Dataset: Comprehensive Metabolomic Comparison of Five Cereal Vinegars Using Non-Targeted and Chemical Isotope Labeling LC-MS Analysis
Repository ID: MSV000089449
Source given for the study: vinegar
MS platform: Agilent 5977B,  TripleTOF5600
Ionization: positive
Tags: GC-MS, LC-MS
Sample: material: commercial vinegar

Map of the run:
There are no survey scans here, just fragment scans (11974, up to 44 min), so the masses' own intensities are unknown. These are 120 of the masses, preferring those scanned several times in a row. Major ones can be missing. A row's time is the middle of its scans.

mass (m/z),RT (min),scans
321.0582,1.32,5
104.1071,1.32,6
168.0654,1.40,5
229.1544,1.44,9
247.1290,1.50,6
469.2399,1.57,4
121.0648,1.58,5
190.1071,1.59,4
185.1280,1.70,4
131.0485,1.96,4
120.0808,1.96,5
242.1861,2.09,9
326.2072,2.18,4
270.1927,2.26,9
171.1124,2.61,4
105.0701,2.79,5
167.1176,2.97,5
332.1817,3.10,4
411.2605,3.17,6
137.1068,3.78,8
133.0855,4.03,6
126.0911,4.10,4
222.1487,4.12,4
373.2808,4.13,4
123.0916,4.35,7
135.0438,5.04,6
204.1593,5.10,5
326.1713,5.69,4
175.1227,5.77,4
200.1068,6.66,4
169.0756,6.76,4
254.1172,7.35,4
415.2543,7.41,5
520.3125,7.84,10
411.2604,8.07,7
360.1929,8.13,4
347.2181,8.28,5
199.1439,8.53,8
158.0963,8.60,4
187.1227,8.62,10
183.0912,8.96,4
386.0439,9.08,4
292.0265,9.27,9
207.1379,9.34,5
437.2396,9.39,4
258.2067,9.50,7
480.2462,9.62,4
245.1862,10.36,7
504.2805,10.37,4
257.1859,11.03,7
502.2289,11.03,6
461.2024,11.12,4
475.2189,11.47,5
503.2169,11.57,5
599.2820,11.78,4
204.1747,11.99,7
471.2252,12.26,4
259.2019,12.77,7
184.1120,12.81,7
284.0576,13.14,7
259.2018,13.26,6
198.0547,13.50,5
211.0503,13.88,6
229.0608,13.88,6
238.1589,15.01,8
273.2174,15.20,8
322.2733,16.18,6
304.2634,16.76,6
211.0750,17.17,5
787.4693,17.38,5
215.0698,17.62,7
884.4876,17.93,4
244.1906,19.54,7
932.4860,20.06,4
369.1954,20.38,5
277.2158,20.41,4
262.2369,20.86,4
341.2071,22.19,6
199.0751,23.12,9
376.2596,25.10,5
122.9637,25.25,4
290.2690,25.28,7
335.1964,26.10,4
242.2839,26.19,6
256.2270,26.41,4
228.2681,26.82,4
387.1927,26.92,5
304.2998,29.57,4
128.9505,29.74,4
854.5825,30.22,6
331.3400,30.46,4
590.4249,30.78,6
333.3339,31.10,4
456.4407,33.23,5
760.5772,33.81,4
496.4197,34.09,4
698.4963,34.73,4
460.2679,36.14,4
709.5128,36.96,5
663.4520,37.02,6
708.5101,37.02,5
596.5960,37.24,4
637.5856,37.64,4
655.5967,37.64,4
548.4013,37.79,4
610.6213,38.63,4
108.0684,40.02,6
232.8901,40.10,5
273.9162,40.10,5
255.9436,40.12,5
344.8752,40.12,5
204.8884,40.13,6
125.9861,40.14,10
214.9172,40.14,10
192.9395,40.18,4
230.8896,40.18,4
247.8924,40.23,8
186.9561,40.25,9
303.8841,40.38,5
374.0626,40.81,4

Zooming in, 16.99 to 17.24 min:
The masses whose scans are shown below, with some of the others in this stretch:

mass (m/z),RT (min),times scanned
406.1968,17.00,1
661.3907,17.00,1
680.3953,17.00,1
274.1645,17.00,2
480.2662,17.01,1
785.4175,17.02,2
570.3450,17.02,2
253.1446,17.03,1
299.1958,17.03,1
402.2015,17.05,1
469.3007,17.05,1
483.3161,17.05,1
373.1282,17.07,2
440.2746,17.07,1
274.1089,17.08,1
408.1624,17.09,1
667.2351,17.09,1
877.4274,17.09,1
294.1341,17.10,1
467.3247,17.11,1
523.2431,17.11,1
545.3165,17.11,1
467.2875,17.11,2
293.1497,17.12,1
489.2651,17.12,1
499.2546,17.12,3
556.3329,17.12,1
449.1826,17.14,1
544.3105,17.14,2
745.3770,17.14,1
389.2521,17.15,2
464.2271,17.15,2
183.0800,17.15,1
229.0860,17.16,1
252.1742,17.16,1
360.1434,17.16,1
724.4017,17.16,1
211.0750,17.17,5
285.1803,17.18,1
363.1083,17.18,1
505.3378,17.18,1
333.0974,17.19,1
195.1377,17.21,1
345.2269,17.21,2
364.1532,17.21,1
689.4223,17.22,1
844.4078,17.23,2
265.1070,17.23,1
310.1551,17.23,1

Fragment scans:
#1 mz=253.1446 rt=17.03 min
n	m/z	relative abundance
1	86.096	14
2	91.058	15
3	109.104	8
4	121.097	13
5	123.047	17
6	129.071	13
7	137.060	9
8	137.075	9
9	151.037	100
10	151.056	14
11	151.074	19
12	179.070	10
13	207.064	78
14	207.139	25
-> Mass differences fit CH2O2 to 207.139. Fragments with one fitting formula: 86.096 C5H12N+.

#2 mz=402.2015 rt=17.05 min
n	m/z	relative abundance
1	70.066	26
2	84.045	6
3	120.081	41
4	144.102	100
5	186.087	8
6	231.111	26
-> Best ion formula, uncertain: C21H28N3O5+. Estimated probability 0.69.
Assigned peaks: 186.087 C7H12N3O3+; 144.102 C7H14NO2+; 120.081 C8H10N+; 84.045 C4H6NO+; 70.066 C4H8N+

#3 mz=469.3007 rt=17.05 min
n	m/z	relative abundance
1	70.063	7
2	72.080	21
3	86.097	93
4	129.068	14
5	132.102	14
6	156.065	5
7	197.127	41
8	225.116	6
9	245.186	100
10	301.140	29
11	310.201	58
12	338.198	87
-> Fragments with one fitting formula: 86.097 C5H12N+, 72.080 C4H10N+. Often a marker: 86.097 (leucine or isoleucine immonium); isomers are possible.

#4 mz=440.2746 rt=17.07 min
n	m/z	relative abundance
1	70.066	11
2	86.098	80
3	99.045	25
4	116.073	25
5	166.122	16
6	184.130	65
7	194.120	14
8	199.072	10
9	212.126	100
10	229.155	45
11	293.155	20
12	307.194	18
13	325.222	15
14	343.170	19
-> Best ion formula, uncertain: C22H38N3O6+.

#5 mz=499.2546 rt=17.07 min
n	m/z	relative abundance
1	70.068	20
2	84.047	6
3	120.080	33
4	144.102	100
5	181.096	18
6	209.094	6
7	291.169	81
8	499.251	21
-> C26H35N4O6+; most likely C26H34N4O6 as [M+H]+. No structure assigned. Estimated probability 0.81.
Candidates for C26H34N4O6 [M+H]+, with the chance of each: CCOC(=O)C1CCCN1C(=O)C(Cc1ccccc1)NC(=O)C1CCCN1C(=O)C1CCC(=O)N1 (in silico) (0.13); none of these (0.87)
Assigned peaks: 499.251 precursor; 291.169 C16H23N2O3+; 144.102 C7H14NO2+; 120.080 C8H10N+

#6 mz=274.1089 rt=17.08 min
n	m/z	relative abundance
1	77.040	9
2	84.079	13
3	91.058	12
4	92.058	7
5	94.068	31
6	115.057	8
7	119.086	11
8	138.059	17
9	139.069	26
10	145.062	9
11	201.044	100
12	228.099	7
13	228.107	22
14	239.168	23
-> Fragments with one fitting formula: 119.086 C9H11+.

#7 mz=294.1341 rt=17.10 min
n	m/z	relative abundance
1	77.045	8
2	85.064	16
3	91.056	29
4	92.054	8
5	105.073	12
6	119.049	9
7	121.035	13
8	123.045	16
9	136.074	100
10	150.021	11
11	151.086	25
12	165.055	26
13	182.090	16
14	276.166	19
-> Best ion formula, uncertain: C15H20NO5+. Estimated probability 0.88.
Assigned peaks: 165.055 C9H9O3+ (loss of C6H11NO2); 123.045 C7H7O2+ (loss of C8H13NO3); 119.049 C8H7O+ (loss of C7H13NO4); 85.064 C5H9O+

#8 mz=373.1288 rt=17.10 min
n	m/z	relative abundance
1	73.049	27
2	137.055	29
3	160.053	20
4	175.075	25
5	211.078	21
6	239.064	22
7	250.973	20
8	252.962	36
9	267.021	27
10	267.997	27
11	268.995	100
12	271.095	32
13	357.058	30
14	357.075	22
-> Mass differences fit C6H10O5 to 211.078.

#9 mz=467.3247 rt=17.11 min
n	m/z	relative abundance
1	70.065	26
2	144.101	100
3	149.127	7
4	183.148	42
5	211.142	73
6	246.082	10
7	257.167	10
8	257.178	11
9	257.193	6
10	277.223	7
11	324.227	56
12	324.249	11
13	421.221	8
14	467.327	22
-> C24H43N4O5+; most likely C24H42N4O5 as [M+H]+. No structure assigned. Estimated probability 0.91.
Assigned peaks: 467.327 precursor; 324.249 C14H34N3O5+ (loss of C10H9N); 324.227 C17H30N3O3+ (loss of C7H13NO2); 277.223 C12H29N4O3+ (loss of C12H14O2); 257.178 C17H23NO+•; 211.142 C6H19N4O4+; 144.101 C7H14NO2+; 70.065 C4H8N+

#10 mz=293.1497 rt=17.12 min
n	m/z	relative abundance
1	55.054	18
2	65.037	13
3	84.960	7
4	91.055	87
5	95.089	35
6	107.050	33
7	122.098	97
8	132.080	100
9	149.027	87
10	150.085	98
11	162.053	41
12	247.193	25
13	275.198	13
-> Best ion formula, uncertain: C15H21N2O4+. This spectrum alone may not be enough to confirm it. Estimated probability 0.68.
Assigned peaks: 132.080 C9H10N+ (loss of C6H11NO4); 107.050 C7H7O+ (loss of C8H14N2O3); 91.055 C7H7+; 55.054 C4H7+

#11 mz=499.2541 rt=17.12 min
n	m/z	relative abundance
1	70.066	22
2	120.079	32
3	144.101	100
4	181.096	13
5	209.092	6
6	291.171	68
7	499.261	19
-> C26H35N4O6+; most likely C26H34N4O6 as [M+H]+. No structure assigned. Estimated probability 0.81.
Candidates for C26H34N4O6 [M+H]+, with the chance of each: CCOC(=O)C1CCCN1C(=O)C(Cc1ccccc1)NC(=O)C1CCCN1C(=O)C1CCC(=O)N1 (in silico) (0.13); none of these (0.87)
Assigned peaks: 499.261 precursor; 291.171 C16H23N2O3+; 209.092 C10H13N2O3+; 181.096 C9H13N2O2+; 144.101 C7H14NO2+; 70.066 C4H8N+

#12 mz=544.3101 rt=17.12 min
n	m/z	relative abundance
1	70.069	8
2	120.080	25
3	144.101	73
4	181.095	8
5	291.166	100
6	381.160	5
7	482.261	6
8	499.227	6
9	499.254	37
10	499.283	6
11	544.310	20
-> Mass differences fit C2H7N to 499.254. Fragments with one fitting formula: 120.080 C8H10N+. Often a marker: 120.080 (phenylalanine immonium); isomers are possible.

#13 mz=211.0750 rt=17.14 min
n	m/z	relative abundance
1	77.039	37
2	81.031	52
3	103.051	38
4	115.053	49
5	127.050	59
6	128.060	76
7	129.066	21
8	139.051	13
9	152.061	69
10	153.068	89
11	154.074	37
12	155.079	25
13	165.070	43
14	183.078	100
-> Mass differences fit CH2O2 to 165.070. Fragments with one fitting formula: 77.039 C6H5+.

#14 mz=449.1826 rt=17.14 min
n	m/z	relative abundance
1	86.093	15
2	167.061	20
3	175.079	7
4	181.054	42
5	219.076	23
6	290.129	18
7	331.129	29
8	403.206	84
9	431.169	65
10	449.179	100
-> Formula only (level 4): ion C25H26FN4OS+; adduct uncertain.
Assigned peaks: 449.179 precursor; 431.169 C25H24FN4S+ (loss of H2O); 403.206 C25H26FN3O+•; 290.129 C18H16N3O+ (loss of C7H10FNS); 181.054 C7H9N4S+

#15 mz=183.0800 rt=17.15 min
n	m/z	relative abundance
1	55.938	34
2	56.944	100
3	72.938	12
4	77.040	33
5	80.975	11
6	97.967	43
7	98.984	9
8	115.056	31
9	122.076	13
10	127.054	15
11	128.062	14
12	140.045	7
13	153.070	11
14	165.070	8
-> Ion formula C13H11O+; adduct and structure open. May be an in-source fragment. Some main peaks are unassigned, so the spectrum may be mixed.

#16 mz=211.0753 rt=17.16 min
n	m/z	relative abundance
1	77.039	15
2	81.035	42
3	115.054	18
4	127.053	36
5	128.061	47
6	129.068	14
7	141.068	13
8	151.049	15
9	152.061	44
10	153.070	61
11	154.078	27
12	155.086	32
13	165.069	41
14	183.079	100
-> Ion formula C14H11O2+; adduct and structure open. This ion alone may not settle the call.

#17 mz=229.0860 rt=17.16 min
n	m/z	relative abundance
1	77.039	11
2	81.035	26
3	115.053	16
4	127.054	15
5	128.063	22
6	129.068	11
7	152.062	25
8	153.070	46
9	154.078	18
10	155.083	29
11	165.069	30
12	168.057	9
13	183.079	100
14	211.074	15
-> C14H13O3+; most likely C14H12O3 as [M+H]+. No structure assigned. Estimated probability 0.99.
Assigned peaks: 211.074 C14H11O2+ (loss of H2O); 165.069 C13H9+ (loss of CH2O2 + H2O); 154.078 C12H10+•; 153.070 C12H9+ (loss of C2H4O3); 152.062 C12H8+•; 128.063 C10H8+•; 127.054 C10H7+ (loss of C4H6O3); 81.035 C5H5O+ (loss of C9H8O2); 77.039 C6H5+ (loss of C8H8O3)

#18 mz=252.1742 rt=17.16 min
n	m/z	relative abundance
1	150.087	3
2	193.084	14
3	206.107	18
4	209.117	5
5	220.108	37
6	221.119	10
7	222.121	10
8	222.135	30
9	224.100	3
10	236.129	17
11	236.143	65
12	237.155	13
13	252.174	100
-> Best ion formula, uncertain: C18H22N+.

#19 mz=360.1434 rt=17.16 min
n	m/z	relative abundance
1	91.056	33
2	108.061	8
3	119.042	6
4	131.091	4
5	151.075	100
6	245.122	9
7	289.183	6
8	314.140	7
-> Best ion formula, uncertain: C19H22NO6+. Estimated probability 0.85.
Assigned peaks: 314.140 C18H20NO4+ (loss of CH2O2); 151.075 C9H11O2+

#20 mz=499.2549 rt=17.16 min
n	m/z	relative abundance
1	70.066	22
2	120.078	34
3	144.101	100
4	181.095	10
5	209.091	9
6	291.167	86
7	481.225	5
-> C26H35N4O6+; most likely C26H34N4O6 as [M+H]+. No structure assigned. Estimated probability 0.81.
Candidates for C26H34N4O6 [M+H]+, with the chance of each: CCOC(=O)C1CCCN1C(=O)C(Cc1ccccc1)NC(=O)C1CCCN1C(=O)C1CCC(=O)N1 (in silico) (0.13); none of these (0.87)
Assigned peaks: 291.167 C11H23N4O5+

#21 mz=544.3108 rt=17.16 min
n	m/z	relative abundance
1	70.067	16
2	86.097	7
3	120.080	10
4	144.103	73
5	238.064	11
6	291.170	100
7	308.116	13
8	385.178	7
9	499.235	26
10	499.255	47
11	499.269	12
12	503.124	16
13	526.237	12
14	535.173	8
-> Mass differences fit C2H7N to 499.255. Fragments with one fitting formula: 144.103 C7H14NO2+, 86.097 C5H12N+.

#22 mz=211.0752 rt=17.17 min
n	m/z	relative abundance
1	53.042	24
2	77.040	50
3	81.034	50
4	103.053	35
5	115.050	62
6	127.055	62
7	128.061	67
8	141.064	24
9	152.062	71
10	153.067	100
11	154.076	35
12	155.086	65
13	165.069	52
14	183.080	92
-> Elutes with scan 17, and the two masses fit one molecule, C14H12O3, as [M+H]+ there and [M+H-H2O]+ here. Without that clue: Mass differences fit CO to 183.080. Fragments with one fitting formula: 155.086 C12H11+, 127.055 C10H7+.

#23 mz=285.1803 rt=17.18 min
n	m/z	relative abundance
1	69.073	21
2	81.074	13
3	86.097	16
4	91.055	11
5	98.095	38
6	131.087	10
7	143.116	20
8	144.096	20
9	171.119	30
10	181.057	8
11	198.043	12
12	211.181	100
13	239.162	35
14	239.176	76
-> C14H25N2O4+; most likely C14H24N2O4 as [M+H]+. No structure assigned. Estimated probability 0.70.
Assigned peaks: 239.176 C13H23N2O2+ (loss of CH2O2); 211.181 C12H23N2O+ (loss of C2H2O3); 131.087 C10H11+; 91.055 C7H7+ (loss of C7H18N2O4); 86.097 C5H12N+ (loss of C9H13NO4)

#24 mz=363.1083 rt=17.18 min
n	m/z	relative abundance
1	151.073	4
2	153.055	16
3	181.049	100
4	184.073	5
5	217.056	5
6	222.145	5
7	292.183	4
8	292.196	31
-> Best ion formula, uncertain: C18H19O8+. Estimated probability 0.55.
Assigned peaks: 181.049 C9H9O4+ (loss of C9H10O4); 153.055 C8H9O3+

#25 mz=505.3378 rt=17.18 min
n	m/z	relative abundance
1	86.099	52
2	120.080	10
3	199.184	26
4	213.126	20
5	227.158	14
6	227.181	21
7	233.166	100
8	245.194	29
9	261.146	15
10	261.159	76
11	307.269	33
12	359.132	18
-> Best ion formula, uncertain: C27H45N4O5+. Estimated probability 0.68.
Candidates for C27H44N4O5 [M+H]+, with the chance of each: CC(C)CC(N)C(=O)NC(CC(C)C)C(=O)NC(Cc1ccccc1)C(=O)NC(CC(C)C)C(=O)O (0.10); none of these (0.90)
Assigned peaks: 307.269 C14H35N4O3+ (loss of C13H10O2); 261.159 C15H21N2O2+; 261.146 C11H21N2O5+; 233.166 C14H21N2O+; 227.181 C17H23+; 120.080 C8H10N+

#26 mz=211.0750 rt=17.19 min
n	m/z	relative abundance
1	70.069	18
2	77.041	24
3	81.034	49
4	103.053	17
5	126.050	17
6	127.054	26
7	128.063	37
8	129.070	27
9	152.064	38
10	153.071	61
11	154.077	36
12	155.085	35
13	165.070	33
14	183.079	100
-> Appears at about the same time as scan 17, and together they fit one molecule, C14H12O3, as [M+H]+ there and [M+H-H2O]+ here. That would make the ion C14H11O2+.
Assigned peaks: 165.070 C13H9+ (loss of CH2O2); 155.085 C12H11+ (loss of C2O2); 154.077 C12H10+•; 153.071 C12H9+ (loss of C2H2O2); 129.070 C10H9+ (loss of C4H2O2); 128.063 C10H8+•; 127.054 C10H7+ (loss of C4H4O2); 81.034 C5H5O+ (loss of C9H6O)

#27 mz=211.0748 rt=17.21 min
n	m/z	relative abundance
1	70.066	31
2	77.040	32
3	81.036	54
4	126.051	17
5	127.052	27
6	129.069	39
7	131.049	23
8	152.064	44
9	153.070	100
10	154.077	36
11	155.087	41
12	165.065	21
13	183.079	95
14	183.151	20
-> Comes out with scan 17, and the two masses fit one molecule, C14H12O3, as [M+H]+ there and [M+H-H2O]+ here. Going by this scan only: Unknown.

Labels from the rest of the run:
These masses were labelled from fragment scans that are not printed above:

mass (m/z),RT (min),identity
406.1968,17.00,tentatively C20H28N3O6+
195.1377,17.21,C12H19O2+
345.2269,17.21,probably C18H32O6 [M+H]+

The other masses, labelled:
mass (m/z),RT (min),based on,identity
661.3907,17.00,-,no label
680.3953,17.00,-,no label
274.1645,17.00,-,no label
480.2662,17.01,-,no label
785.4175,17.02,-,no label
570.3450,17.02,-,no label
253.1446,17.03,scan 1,no label
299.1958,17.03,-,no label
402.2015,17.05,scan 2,tentatively C21H28N3O5+
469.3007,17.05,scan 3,no label
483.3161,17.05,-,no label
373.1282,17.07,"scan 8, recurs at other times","no label (perhaps background, or a peak's tail)"
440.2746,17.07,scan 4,tentatively C22H38N3O6+
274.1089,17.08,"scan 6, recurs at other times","no label (perhaps background, or a peak's tail)"
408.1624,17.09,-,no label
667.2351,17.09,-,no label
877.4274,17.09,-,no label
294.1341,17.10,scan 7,tentatively C15H20NO5+
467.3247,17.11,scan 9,probably C24H42N4O5 [M+H]+
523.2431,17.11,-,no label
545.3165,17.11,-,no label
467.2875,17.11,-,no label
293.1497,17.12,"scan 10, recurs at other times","tentatively C15H21N2O4+ (perhaps background, or a peak's tail)"
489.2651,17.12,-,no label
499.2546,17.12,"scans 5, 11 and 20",probably C26H34N4O6 [M+H]+
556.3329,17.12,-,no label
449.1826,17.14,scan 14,C25H26FN4OS+
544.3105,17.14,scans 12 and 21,no label
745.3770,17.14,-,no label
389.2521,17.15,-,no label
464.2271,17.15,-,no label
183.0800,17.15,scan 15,probably C13H11O+ (the spectrum may be mixed)
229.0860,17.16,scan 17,probably C14H12O3 [M+H]+
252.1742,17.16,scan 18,tentatively C18H22N+
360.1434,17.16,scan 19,tentatively C19H22NO6+
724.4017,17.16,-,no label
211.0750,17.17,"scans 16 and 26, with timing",probably [M+H-H2O]+ of the molecule that gives 229.0860 (C14H12O3)
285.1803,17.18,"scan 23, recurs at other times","probably C14H24N2O4 [M+H]+ (perhaps background, or a peak's tail)"
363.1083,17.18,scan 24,tentatively C18H19O8+
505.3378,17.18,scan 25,tentatively C27H45N4O5+
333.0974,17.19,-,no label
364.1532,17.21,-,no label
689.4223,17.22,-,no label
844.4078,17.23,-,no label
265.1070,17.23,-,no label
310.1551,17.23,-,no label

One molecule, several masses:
- At 17.16 min, 2 masses probably come from one molecule, C14H12O3: 229.0860 [M+H]+ and 211.0750 [M+H-H2O]+.